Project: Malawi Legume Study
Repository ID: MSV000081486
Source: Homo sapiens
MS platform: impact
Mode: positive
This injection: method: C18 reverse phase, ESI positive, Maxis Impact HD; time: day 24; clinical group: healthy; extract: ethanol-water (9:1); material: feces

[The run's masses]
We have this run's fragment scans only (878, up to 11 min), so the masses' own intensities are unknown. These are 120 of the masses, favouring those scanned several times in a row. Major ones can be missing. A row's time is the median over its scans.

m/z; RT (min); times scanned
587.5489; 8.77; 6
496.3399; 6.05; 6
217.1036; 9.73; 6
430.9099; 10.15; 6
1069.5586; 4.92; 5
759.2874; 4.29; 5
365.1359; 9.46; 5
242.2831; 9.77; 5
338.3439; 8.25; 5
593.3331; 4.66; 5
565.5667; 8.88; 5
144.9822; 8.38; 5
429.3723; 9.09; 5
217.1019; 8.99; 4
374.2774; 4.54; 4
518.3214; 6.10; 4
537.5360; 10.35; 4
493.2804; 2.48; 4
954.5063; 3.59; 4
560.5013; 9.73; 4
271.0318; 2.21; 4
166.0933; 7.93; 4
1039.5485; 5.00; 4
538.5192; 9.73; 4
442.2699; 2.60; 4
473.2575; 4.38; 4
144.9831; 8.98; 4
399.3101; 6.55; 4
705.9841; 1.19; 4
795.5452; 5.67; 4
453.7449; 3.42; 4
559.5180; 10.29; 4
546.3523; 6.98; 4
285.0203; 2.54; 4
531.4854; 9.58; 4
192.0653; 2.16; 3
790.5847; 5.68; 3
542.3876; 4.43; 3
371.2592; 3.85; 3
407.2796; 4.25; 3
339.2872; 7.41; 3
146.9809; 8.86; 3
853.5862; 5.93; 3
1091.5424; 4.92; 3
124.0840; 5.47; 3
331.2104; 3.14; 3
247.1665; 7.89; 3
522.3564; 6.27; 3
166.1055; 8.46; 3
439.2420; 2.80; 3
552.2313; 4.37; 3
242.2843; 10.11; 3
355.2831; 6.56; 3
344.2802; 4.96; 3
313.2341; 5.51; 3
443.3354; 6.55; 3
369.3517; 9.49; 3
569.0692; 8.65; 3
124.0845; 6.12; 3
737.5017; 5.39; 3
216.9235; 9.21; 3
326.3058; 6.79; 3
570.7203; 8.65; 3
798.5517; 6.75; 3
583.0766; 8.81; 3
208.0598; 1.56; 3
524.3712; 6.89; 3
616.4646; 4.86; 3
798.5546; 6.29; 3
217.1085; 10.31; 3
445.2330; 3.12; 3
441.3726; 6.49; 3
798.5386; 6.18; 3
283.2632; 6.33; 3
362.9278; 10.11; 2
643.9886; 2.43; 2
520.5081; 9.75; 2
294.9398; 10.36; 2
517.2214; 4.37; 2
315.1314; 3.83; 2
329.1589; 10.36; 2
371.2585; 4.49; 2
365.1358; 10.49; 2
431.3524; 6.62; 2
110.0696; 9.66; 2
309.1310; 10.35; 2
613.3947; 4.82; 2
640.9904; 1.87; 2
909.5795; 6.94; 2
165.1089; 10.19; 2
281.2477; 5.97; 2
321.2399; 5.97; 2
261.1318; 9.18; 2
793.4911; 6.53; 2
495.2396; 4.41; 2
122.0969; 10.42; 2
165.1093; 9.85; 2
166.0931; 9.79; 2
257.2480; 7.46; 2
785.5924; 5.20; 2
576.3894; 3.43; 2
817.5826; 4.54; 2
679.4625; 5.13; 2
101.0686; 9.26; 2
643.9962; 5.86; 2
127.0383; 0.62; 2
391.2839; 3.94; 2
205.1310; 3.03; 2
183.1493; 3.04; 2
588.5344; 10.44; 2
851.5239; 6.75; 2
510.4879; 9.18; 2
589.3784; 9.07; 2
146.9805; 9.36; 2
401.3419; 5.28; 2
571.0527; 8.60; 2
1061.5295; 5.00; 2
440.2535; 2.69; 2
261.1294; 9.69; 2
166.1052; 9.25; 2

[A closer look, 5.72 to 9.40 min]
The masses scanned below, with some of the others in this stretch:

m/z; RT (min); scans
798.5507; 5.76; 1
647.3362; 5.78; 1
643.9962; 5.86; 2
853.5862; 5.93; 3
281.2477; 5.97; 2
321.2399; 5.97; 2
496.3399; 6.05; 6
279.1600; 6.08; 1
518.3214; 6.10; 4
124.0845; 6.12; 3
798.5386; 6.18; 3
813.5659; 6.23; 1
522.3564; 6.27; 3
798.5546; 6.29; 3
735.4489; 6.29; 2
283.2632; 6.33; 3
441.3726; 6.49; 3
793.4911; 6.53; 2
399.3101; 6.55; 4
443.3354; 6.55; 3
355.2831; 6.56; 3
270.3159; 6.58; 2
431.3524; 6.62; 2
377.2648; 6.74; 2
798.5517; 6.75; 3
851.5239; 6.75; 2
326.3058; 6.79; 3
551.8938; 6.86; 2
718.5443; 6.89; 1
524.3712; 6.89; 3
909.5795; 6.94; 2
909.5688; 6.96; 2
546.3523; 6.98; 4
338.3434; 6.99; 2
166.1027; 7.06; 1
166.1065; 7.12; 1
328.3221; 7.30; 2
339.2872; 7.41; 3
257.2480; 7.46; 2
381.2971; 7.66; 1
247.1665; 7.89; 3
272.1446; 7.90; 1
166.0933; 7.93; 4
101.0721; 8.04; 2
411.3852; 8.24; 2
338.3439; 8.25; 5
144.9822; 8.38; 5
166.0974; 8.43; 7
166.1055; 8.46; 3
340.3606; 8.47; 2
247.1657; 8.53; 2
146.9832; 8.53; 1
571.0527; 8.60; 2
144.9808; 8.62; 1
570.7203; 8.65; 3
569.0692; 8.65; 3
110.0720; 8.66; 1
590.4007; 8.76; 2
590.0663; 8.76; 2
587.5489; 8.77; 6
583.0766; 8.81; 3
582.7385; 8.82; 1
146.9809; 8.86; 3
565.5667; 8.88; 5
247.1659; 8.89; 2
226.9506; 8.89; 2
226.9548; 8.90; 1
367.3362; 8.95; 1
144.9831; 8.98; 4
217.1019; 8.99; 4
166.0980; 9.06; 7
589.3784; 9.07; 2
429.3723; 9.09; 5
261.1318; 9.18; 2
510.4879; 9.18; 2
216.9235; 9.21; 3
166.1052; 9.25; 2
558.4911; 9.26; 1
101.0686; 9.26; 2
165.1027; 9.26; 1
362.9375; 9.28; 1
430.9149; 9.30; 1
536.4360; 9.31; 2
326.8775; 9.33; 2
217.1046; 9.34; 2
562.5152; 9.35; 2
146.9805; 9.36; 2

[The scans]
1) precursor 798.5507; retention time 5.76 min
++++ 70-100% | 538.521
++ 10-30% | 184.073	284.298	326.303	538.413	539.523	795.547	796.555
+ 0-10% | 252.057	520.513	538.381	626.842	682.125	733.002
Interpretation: Probably PI-Cer 34:0;O3, C40H80NO12P, as [M+H]+.
Peak assignments:
184.073: C5H15NO4P+
538.521: C34H68NO3+

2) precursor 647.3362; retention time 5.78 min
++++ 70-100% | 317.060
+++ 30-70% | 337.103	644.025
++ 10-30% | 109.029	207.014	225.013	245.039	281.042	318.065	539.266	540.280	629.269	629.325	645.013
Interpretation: Losses from the precursor: H2O to 629.325. By mass alone: 109.029 C6H5O2+.

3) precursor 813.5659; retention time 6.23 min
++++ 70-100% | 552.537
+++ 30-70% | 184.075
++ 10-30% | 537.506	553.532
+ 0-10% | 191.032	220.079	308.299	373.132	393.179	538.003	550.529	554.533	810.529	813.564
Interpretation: Best ion formula, uncertain: C41H83NO12P+. What was isolated is the M+1 isotope of that ion.

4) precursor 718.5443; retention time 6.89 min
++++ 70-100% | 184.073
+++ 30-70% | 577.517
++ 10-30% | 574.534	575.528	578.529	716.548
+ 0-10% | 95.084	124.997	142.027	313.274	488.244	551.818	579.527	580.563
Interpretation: Best ion formula, uncertain: C39H77NO8P+. Likely class: Glycerophospholipids.
Peak assignments:
95.084: C7H11+
142.027: C2H9NO4P+
184.073: C5H15NO4P+
313.274: C19H37O3+
574.534: C34H73NO3P+
577.517: C37H69O4+
578.529: C33H73NO4P+

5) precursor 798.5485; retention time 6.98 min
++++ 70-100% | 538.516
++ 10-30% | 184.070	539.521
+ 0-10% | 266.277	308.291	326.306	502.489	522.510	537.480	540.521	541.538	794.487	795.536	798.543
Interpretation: Tentatively the lipid PI-Cer 34:0;O3 (C40H80NO12P, [M+H]+).
Peak assignments:
326.306: C20H40NO2+
538.516: C34H68NO3+
541.538: C38H69O+
798.543: precursor

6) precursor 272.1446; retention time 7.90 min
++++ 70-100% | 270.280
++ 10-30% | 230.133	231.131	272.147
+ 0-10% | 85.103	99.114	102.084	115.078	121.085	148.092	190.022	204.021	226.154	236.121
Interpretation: Losses from the precursor: C2H2O to 230.133. By mass alone: 121.085 C5H13O3+.

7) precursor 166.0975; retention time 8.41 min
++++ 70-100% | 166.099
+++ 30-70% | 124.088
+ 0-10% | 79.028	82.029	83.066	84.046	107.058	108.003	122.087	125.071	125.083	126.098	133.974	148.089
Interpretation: Likely formula C8H11N3O ([M+H]+, ion C8H12N3O+). A better scan would help confirm this.
Chance of each structure for C8H11N3O [M+H]+:
0.07 N-(2,5-dimethylpyrimidin-4-yl)acetamide, CC(=O)Nc1nc(C)ncc1C (in silico)
0.03 CC(=O)Nc1cnc(C)nc1C (in silico)
0.03 CC(=O)Nc1nc(C)cnc1C (in silico)
0.87 something else
Peak assignments:
82.029: C4H4NO+ (loss of C4H8N2)
124.088: C6H10N3+ (loss of C2H2O)
125.071: C6H9N2O+ (loss of C2H3N)
166.099: precursor

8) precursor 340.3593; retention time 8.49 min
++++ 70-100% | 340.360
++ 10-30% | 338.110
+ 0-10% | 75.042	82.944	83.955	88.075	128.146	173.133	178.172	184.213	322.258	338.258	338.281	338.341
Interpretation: Best ion formula, uncertain: C22H46NO+. A better scan would help confirm this.

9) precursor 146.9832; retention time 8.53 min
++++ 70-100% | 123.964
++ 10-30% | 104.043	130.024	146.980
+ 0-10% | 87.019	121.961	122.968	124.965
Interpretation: Likely inorganic or metal-containing ion. A better scan would help confirm this.

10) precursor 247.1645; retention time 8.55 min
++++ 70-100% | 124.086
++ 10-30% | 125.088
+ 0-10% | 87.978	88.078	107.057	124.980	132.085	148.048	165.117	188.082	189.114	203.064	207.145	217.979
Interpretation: Best ion formula, uncertain: C11H23N2O4+. A better scan would help confirm this. Much of the strong signal is not assigned to this ion.

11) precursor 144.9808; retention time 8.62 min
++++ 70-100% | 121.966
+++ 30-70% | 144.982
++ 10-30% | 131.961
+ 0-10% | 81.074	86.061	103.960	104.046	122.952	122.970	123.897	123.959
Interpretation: Likely inorganic or metal-containing ion.

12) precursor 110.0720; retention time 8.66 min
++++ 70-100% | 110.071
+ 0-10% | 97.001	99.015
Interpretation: Best ion formula, uncertain: C5H8N3+. A better scan would help confirm this.

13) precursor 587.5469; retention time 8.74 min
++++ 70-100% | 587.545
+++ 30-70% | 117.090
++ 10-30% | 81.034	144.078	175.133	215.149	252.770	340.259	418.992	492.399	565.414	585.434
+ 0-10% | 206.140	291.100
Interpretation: Best ion formula, uncertain: C36H72N2NaO2+. This ion alone may not settle the call.

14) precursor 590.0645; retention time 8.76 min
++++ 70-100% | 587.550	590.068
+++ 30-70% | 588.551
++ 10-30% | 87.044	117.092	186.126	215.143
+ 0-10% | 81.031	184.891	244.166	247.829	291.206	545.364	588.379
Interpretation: Likely inorganic or metal-containing ion.

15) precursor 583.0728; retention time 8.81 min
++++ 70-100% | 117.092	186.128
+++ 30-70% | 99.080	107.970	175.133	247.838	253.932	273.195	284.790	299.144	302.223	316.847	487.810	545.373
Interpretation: Likely inorganic or metal-containing ion. A better scan would help confirm this.

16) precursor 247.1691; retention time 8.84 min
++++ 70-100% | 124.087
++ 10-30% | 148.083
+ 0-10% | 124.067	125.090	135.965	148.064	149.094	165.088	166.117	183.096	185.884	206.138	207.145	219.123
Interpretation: Best ion formula, uncertain: C16H23O2+. A better scan would help confirm this.

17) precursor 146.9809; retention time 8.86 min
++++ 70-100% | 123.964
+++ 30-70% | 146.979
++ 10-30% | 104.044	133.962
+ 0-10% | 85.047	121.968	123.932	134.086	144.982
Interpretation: Likely inorganic or metal-containing ion.

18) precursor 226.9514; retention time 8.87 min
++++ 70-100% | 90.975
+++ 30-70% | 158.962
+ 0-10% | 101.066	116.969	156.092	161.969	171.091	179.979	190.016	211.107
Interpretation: Likely salt cluster ion.

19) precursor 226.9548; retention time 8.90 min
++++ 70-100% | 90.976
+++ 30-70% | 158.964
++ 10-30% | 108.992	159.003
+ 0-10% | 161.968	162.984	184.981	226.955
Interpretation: Likely inorganic or metal-containing ion.

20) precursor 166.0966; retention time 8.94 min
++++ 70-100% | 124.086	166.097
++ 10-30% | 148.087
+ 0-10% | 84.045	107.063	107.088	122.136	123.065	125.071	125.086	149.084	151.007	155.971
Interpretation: Best ion formula, uncertain: C8H12N3O+. A better scan would help confirm this.
Peak assignments:
124.086: C6H10N3+ (loss of C2H2O)
125.071: C6H9N2O+ (loss of C2H3N)
148.087: C8H10N3+ (loss of H2O)
166.097: precursor

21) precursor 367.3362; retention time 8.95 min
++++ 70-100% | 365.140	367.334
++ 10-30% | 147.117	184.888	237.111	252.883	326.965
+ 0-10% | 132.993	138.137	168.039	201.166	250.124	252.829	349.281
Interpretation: Best ion formula, uncertain: C27H43+. A better scan would help confirm this. Much of the strong signal is not assigned to this ion.

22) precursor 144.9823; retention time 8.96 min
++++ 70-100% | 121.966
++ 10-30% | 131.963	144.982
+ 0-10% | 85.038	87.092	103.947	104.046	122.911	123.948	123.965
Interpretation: Likely inorganic or metal-containing ion.

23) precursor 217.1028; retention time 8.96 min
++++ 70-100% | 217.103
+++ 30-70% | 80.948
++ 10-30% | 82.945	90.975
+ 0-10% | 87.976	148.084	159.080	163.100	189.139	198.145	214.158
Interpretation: Likely inorganic or metal-containing ion.

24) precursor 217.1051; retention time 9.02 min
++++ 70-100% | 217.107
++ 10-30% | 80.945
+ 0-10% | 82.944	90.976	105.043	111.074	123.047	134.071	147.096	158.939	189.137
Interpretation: Likely inorganic or metal-containing ion. A better scan would help confirm this.

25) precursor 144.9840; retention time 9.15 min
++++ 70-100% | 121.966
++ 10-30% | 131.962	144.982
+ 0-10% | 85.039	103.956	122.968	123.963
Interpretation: Best ion formula, uncertain: C5H2N2NaS+. A better scan would help confirm this. Much of the strong signal is not assigned to this ion.

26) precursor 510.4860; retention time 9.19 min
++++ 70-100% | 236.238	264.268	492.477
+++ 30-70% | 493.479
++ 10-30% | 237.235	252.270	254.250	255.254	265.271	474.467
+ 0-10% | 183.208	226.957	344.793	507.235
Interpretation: Tentatively the lipid Cer 32:1;O2 (C32H63NO3, [M+H]+).
Peak assignments:
236.238: C16H30N+
252.270: C17H34N+
254.250: C16H32NO+
264.268: C18H34N+
474.467: C32H60NO+ (loss of 2 H2O)
492.477: C32H62NO2+ (loss of H2O)

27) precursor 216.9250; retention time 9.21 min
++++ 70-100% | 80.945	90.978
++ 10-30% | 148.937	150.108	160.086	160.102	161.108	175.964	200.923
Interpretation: Likely salt cluster ion: C2O2ClF3Na3+. A better scan would help confirm this.

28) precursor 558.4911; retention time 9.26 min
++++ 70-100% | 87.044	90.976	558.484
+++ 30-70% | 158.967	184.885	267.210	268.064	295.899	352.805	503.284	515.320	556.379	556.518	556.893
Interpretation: Best ion formula, uncertain: C34H65NNaO3+. This ion alone may not settle the call. Much of the strong signal is not assigned to this ion.

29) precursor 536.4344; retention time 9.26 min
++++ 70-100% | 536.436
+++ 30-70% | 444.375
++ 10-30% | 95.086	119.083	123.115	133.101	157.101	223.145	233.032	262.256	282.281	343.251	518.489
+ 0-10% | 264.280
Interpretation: By mass alone: 133.101 C10H13+, 95.086 C7H11+.

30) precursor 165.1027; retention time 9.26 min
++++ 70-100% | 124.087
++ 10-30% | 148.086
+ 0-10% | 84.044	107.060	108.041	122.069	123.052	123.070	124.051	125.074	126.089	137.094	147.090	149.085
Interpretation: Best ion formula, uncertain: C9H13N2O+. This ion alone may not settle the call.

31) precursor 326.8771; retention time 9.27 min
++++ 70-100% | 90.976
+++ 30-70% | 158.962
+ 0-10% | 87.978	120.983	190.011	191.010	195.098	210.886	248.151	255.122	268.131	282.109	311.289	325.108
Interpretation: Likely salt cluster ion: C2H4O4Cl2F3Na3K+. A better scan would help confirm this.

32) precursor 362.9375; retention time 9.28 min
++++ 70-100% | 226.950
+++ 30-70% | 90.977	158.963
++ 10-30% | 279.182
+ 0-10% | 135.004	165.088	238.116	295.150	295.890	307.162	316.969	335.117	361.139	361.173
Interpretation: Likely inorganic or metal-containing ion. A better scan would help confirm this.

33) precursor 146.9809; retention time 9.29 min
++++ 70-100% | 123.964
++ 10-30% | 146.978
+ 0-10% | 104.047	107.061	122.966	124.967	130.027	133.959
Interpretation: Likely inorganic or metal-containing ion.

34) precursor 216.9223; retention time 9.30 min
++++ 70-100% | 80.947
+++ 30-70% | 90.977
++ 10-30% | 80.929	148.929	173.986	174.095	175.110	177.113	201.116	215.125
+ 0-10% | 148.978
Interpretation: Likely salt cluster ion: C2O2ClF3Na3+.

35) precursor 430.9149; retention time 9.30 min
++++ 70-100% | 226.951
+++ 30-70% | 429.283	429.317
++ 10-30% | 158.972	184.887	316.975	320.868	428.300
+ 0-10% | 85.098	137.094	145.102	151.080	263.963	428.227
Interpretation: Likely salt cluster ion. A better scan would help confirm this.

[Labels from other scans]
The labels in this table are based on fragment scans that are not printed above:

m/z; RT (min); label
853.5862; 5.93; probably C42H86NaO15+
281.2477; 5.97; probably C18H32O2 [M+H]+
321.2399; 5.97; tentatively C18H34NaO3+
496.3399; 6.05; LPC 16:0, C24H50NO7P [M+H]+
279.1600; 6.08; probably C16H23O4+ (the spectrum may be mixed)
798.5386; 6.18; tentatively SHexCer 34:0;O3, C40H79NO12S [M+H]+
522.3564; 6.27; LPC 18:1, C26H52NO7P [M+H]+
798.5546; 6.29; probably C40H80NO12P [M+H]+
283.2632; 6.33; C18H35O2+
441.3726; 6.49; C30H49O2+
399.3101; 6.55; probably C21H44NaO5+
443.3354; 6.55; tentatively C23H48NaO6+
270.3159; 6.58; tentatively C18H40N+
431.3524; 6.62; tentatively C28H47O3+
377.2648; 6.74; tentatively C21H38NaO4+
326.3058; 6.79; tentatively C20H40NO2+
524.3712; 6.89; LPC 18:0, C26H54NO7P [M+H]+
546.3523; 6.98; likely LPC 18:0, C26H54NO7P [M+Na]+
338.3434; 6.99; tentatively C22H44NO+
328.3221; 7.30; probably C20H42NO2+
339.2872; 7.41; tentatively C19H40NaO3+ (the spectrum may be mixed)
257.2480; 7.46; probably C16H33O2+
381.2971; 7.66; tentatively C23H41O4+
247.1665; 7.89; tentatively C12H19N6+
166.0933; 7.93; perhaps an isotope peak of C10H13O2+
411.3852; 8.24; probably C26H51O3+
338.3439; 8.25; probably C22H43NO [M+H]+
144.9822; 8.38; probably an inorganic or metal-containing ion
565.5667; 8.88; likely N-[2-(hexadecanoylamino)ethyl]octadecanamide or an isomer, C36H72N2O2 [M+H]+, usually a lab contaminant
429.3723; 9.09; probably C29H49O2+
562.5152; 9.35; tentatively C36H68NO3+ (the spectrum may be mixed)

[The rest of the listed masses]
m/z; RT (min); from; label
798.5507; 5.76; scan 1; likely PI-Cer 34:0;O3, C40H80NO12P [M+H]+
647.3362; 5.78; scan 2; no label
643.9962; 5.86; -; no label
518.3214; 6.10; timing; probably [M+Na]+ of the molecule that gives 496.3399 (LPC 16:0)
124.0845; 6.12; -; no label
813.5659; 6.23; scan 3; perhaps an isotope peak of C41H83NO12P+
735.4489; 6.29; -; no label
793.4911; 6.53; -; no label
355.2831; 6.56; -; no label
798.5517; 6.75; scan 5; tentatively PI-Cer 34:0;O3, C40H80NO12P [M+H]+
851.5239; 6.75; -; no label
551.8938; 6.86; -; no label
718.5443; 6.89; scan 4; tentatively C39H77NO8P+
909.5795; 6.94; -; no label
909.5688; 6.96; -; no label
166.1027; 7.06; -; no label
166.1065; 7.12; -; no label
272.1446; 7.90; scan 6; no label
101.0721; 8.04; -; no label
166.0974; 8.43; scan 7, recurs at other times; probably C8H11N3O [M+H]+ (perhaps background, or a peak's tail)
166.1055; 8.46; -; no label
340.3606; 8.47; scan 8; tentatively C22H46NO+
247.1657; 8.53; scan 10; tentatively C11H23N2O4+ (the spectrum may be mixed)
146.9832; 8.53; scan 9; probably an inorganic or metal-containing ion
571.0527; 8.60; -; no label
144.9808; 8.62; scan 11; probably an inorganic or metal-containing ion
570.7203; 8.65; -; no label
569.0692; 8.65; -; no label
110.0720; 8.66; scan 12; tentatively C5H8N3+
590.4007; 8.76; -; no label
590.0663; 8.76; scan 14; probably an inorganic or metal-containing ion
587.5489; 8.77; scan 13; tentatively C36H72N2NaO2+
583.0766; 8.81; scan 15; probably an inorganic or metal-containing ion
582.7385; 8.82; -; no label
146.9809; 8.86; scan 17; probably an inorganic or metal-containing ion
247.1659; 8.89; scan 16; tentatively C16H23O2+
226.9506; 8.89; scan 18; probably a salt cluster ion
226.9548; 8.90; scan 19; probably an inorganic or metal-containing ion
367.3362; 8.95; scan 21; tentatively C27H43+ (the spectrum may be mixed)
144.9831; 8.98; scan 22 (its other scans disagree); probably an inorganic or metal-containing ion
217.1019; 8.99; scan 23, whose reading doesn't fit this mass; no label
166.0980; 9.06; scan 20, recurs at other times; tentatively C8H12N3O+ (perhaps background, or a peak's tail)
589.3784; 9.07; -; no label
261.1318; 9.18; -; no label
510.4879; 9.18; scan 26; tentatively Cer 32:1;O2, C32H63NO3 [M+H]+
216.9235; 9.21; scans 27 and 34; probably a salt cluster ion
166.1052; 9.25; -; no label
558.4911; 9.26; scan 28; tentatively C34H65NNaO3+ (the spectrum may be mixed)
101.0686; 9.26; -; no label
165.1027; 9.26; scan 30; tentatively C9H13N2O+
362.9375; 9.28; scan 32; probably an inorganic or metal-containing ion
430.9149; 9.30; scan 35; probably a salt cluster ion
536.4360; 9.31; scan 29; no label
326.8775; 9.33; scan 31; probably a salt cluster ion
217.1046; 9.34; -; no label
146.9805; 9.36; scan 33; probably an inorganic or metal-containing ion

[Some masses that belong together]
- At 6.05 min, 2 masses probably come from one molecule, LPC 16:0 (C24H50NO7P): 496.3399 [M+H]+ and 518.3214 [M+Na]+.